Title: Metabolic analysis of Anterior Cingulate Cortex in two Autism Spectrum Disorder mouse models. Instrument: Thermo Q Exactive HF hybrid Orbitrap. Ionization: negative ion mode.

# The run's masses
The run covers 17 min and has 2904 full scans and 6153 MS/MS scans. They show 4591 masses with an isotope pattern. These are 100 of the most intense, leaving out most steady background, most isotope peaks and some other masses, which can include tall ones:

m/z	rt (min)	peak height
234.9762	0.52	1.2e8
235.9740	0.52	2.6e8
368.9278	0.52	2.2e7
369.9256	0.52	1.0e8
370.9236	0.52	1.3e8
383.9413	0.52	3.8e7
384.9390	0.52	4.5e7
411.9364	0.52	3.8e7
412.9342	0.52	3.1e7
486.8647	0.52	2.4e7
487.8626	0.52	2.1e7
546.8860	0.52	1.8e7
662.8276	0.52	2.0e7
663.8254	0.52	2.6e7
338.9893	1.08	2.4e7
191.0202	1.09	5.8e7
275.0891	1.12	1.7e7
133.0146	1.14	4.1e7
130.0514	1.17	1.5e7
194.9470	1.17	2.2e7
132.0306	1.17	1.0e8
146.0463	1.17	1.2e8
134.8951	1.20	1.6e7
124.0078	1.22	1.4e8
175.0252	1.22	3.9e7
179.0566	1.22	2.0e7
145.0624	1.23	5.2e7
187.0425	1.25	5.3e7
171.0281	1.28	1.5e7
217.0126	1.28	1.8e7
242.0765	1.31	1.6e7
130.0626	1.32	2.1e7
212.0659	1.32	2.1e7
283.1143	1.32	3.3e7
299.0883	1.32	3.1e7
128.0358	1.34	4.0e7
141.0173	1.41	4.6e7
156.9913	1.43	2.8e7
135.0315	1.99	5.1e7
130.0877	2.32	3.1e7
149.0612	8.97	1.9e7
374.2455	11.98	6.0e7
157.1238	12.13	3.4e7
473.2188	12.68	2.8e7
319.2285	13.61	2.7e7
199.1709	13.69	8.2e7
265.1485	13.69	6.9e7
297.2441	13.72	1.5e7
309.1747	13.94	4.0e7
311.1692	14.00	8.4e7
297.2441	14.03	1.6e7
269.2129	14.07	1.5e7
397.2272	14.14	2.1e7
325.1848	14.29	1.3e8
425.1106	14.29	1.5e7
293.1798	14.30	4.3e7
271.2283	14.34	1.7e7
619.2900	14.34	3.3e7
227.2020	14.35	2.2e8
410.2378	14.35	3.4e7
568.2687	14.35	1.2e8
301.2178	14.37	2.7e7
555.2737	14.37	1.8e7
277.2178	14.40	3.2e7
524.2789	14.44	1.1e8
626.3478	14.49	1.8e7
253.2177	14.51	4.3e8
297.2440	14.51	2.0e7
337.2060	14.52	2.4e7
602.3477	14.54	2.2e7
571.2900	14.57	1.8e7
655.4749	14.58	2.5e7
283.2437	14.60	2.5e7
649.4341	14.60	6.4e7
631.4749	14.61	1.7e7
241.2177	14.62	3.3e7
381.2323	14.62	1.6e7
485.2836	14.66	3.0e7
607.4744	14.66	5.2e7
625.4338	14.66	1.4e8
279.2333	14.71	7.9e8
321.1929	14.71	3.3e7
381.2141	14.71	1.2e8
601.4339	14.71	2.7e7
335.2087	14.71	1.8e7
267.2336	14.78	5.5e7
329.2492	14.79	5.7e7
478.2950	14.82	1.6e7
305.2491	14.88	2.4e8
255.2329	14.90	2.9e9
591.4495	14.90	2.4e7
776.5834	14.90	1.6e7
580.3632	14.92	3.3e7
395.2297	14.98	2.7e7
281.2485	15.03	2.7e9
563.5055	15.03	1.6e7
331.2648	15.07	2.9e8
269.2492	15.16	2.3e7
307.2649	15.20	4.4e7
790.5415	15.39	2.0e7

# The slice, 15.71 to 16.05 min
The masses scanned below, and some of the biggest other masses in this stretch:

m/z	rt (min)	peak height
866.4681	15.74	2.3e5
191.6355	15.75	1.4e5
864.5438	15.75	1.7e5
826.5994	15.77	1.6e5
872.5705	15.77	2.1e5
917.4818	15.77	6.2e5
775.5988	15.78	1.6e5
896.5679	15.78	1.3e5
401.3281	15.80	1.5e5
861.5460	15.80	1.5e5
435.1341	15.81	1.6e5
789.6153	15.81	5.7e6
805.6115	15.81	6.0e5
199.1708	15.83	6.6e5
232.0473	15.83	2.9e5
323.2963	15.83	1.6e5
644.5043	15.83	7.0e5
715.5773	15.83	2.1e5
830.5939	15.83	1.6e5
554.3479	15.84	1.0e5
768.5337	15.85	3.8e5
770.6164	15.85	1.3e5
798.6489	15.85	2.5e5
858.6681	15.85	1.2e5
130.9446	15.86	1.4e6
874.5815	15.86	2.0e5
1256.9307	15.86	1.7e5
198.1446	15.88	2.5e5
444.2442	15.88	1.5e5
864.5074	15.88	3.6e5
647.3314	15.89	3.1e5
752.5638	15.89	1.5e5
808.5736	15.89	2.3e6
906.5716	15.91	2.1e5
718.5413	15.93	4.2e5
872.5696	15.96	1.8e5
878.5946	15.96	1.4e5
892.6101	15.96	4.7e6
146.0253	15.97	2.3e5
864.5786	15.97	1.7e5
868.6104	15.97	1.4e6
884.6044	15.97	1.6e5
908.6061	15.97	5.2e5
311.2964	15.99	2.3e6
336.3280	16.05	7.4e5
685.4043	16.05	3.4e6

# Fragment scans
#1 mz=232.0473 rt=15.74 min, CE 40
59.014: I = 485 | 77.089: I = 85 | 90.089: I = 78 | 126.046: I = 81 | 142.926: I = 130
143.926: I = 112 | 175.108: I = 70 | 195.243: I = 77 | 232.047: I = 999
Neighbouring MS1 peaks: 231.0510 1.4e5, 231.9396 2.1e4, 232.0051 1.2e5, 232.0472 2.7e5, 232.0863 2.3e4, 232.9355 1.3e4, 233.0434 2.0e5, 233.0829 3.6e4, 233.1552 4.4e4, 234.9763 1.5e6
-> Formula candidates: C8H10NO7-, score 0.16.

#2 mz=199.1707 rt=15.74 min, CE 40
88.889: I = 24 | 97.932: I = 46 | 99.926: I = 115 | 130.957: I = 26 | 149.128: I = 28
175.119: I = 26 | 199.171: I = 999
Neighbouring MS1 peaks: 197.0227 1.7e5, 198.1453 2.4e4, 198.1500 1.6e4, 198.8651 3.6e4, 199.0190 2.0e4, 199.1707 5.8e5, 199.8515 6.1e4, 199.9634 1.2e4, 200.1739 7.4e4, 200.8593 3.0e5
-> Best ion formula, uncertain: C12H23O2-.

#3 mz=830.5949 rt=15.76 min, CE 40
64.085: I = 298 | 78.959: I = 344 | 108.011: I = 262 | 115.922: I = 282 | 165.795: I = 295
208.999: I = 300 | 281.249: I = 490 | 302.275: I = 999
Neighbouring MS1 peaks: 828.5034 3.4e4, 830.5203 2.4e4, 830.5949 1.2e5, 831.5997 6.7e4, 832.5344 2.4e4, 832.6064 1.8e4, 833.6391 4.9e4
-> Tentatively the lipid PC 36:2 (C44H84NO8P, [M+HCOO]-).
Fragment ions: 281.249 = C18H33O2-; 78.959 = O3P-

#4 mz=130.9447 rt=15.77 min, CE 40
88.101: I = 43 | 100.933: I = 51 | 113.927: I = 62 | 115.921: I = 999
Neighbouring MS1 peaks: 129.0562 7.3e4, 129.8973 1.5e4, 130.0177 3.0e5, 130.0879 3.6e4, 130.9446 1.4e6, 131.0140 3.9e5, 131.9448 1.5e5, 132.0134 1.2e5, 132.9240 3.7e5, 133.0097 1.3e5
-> Likely inorganic or metal-containing ion.

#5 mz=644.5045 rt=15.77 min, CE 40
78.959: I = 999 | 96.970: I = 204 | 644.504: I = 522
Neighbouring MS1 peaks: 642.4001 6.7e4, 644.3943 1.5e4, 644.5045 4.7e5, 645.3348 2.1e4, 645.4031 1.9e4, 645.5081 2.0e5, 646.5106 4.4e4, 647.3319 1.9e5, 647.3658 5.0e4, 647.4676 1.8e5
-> C36H71NO6P-; most likely C36H72NO6P as [M-H]-. No structure assigned. Class: Sphingolipids.
Fragment ions: 644.504 = C36H71NO6P- precursor; 96.970 = H2O4P-; 78.959 = O3P-

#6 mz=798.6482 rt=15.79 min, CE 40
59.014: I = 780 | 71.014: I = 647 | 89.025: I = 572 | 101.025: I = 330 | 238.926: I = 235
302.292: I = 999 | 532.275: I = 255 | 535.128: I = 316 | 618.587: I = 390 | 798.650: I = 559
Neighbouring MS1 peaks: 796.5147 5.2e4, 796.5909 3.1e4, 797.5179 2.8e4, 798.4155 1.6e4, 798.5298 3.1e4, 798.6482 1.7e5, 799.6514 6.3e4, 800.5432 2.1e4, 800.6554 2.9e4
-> Best ion formula, uncertain: C46H88NO9-.
Fragment ions: 798.650 = C46H88NO9- precursor; 101.025 = C4H5O3-; 89.025 = C3H5O3-; 71.014 = C3H3O2-; 59.014 = C2H3O2-

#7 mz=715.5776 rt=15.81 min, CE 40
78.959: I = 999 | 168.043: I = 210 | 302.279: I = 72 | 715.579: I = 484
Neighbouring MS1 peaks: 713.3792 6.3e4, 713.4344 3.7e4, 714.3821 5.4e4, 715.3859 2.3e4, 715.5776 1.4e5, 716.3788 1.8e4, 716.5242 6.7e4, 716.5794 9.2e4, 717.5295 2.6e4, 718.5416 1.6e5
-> Likely the lipid SM 35:1;O2 (C40H81N2O6P, [M-H]-).
Fragment ions: 715.579 = C40H80N2O6P- precursor; 168.043 = C4H11NO4P-; 78.959 = O3P-

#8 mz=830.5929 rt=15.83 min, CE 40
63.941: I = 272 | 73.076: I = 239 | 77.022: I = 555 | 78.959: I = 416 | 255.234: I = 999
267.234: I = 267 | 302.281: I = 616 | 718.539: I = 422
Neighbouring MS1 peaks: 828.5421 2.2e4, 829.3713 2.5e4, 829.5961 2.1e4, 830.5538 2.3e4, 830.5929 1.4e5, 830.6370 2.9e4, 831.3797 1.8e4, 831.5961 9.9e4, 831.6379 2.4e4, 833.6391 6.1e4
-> Best ion formula, uncertain: C45H85NO10P-.

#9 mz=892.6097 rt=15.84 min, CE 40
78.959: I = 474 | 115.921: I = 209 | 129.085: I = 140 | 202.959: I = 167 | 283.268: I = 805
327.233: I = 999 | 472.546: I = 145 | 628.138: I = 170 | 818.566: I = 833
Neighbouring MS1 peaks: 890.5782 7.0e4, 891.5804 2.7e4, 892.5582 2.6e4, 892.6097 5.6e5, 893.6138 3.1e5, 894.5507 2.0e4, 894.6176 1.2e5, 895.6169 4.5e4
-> Best ion formula, uncertain: C50H87NO10P-. A better scan would help confirm this.

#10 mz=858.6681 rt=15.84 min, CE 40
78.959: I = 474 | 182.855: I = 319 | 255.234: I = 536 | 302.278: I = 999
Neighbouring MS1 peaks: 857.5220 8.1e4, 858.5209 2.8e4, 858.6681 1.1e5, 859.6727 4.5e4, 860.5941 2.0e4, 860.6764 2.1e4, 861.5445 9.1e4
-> Best ion formula, uncertain: C48H92NO11-. A better scan would help confirm this. Much of the strong signal is not assigned to this ion.

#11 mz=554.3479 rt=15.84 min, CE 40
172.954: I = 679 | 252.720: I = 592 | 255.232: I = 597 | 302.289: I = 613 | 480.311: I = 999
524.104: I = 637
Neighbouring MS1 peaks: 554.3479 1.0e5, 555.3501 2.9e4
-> Tentatively the lipid LPC 16:0 (C24H50NO7P, [M+CH3COO]-). Much of the strong signal is not assigned to this ion.

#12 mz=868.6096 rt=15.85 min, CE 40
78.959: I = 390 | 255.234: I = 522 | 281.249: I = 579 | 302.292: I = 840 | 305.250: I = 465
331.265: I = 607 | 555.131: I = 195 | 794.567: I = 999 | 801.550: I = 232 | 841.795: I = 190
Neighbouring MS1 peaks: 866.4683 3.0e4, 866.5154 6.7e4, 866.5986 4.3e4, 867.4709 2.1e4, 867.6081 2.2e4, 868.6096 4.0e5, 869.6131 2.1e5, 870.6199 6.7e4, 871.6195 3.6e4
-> The ion is C48H87NO10P-. Class: Glycerophospholipids.
Fragment ions: 331.265 = C22H35O2-; 305.250 = C20H33O2-; 281.249 = C18H33O2-; 255.234 = C16H31O2-; 78.959 = O3P-

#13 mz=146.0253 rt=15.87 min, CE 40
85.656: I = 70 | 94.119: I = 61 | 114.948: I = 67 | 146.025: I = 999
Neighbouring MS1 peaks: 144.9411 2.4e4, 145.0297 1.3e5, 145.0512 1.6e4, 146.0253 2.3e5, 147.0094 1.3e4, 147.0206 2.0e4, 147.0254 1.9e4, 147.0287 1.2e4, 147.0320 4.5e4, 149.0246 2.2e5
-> Best ion formula, uncertain: C8H4NO2-. A better scan would help confirm this.

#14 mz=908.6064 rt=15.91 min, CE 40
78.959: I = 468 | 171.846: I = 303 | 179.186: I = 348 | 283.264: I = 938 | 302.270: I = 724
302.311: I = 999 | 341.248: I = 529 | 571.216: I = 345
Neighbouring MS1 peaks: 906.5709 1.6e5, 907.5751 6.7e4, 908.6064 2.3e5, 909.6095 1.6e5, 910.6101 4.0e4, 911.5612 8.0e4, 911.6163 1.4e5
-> The ion is C50H87NO11P-. A better scan would help confirm this.
Fragment ions: 341.248 = C16H38O5P-; 302.270 = C17H36NO3-; 283.264 = C18H35O2-; 78.959 = O3P-

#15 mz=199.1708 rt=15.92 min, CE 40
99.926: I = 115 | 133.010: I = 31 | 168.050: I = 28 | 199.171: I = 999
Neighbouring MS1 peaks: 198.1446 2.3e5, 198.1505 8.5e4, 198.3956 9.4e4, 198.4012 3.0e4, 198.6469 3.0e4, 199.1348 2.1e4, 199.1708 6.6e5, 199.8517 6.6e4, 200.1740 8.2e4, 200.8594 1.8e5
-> The ion is C12H23O2-.

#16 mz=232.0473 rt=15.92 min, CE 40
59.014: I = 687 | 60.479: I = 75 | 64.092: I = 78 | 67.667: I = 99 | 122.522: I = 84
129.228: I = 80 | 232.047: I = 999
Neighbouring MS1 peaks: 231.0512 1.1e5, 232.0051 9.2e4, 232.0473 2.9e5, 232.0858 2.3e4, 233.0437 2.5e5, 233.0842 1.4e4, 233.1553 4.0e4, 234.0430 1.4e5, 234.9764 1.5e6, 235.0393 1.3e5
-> Best ion formula, uncertain: C8H10NO7-. A better scan would help confirm this.
Possible structures for C8H11NO7 [M-H]- (probability): 0.17 2,3-diacetyloxy-4-amino-4-oxobutanoic acid, CC(=O)OC(C(N)=O)C(OC(C)=O)C(=O)O; 0.04 CC(=O)OC1COC2C(O[N+](=O)[O-])COC12; 0.79 other
Fragment ions: 232.047 = C8H10NO7- precursor; 59.014 = C2H3O2-

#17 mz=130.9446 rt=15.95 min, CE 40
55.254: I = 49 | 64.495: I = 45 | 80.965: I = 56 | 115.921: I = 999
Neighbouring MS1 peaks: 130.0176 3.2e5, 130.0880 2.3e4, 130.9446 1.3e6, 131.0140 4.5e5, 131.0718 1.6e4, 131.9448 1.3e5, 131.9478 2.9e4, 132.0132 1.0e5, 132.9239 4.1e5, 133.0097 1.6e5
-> Likely inorganic or metal-containing ion. A better scan would help confirm this.

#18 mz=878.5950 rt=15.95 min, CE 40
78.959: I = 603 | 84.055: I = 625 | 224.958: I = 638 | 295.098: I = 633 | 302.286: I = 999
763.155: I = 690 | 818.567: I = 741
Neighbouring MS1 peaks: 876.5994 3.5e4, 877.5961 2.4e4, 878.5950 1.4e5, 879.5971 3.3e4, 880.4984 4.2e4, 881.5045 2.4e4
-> Best ion formula, uncertain: C49H85NO10P-.

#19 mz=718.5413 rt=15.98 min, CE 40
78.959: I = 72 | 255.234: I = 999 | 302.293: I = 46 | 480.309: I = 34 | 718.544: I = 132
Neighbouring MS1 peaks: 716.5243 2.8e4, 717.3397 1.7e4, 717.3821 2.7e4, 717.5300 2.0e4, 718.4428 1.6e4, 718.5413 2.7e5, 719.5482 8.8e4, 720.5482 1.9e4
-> Likely the lipid PE 34:0 (C39H78NO8P, [M-H]-).
Fragment ions: 718.544 = C39H77NO8P- precursor; 255.234 = C16H31O2-; 78.959 = O3P-

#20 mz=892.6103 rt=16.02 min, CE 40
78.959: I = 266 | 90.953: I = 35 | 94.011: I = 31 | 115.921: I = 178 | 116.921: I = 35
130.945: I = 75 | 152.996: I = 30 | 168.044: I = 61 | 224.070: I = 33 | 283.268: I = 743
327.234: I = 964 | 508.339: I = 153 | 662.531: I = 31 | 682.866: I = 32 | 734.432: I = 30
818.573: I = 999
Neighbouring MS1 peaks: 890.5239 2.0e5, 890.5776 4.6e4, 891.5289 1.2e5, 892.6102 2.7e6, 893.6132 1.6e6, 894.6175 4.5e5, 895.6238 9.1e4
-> C50H87NO10P-; most likely C48H84NO8P as [M+CH3COO]-. No structure assigned. Class: Glycerophospholipids.
Fragment ions: 818.573 = C47H81NO8P-; 327.234 = C22H31O2-; 168.044 = C4H11NO4P-; 78.959 = O3P-

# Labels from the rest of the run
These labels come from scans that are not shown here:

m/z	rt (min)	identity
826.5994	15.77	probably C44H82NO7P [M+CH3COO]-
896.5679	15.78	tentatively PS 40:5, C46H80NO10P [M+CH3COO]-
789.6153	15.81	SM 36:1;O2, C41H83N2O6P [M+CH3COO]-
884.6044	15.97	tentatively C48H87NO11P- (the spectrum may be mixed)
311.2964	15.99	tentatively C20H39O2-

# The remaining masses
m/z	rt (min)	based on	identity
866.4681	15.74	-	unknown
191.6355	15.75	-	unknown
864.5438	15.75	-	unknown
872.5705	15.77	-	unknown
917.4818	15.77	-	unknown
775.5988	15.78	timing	probably [M+CH3COO]- of the molecule that gives 715.5773 (likely SM 35:1;O2)
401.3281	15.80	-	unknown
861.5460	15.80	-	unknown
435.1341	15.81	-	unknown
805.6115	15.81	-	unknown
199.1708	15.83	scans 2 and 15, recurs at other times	tentatively C12H23O2- (perhaps background, or a peak's tail)
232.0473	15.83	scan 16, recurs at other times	tentatively C8H10NO7- (perhaps background, or a peak's tail)
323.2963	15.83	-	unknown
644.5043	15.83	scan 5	probably C36H72NO6P [M-H]-
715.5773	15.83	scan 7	likely SM 35:1;O2, C40H81N2O6P [M-H]-
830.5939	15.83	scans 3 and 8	tentatively PC 36:2, C44H84NO8P [M+HCOO]-
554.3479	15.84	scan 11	tentatively LPC 16:0, C24H50NO7P [M+CH3COO]- (the spectrum may be mixed)
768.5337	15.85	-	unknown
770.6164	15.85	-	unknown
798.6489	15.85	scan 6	tentatively C46H88NO9-
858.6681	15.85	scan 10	tentatively C48H92NO11- (the spectrum may be mixed)
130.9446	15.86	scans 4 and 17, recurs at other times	probably an inorganic or metal-containing ion (perhaps background, or a peak's tail)
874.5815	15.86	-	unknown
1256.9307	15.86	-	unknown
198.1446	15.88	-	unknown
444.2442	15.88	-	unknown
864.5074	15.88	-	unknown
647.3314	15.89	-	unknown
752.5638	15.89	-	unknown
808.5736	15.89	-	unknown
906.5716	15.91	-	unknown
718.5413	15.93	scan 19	likely PE 34:0, C39H78NO8P [M-H]-
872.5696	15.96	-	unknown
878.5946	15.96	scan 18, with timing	probably [M+HCOO]- of the molecule that gives 892.6101 (C48H84NO8P)
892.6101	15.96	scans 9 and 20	probably C48H84NO8P [M+CH3COO]-
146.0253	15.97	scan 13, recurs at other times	tentatively C8H4NO2- (perhaps background, or a peak's tail)
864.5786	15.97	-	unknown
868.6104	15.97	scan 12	C48H87NO10P-
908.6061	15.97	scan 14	probably C50H87NO11P-
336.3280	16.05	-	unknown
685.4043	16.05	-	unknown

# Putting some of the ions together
- At 15.83 min, 2 masses probably come from one molecule, likely SM 35:1;O2 (C40H81N2O6P): 715.5773 [M-H]- and 775.5988 [M+CH3COO]-.
- At 15.96 min, 2 masses probably come from one molecule, C48H84NO8P: 892.6101 [M+CH3COO]- and 878.5946 [M+HCOO]-.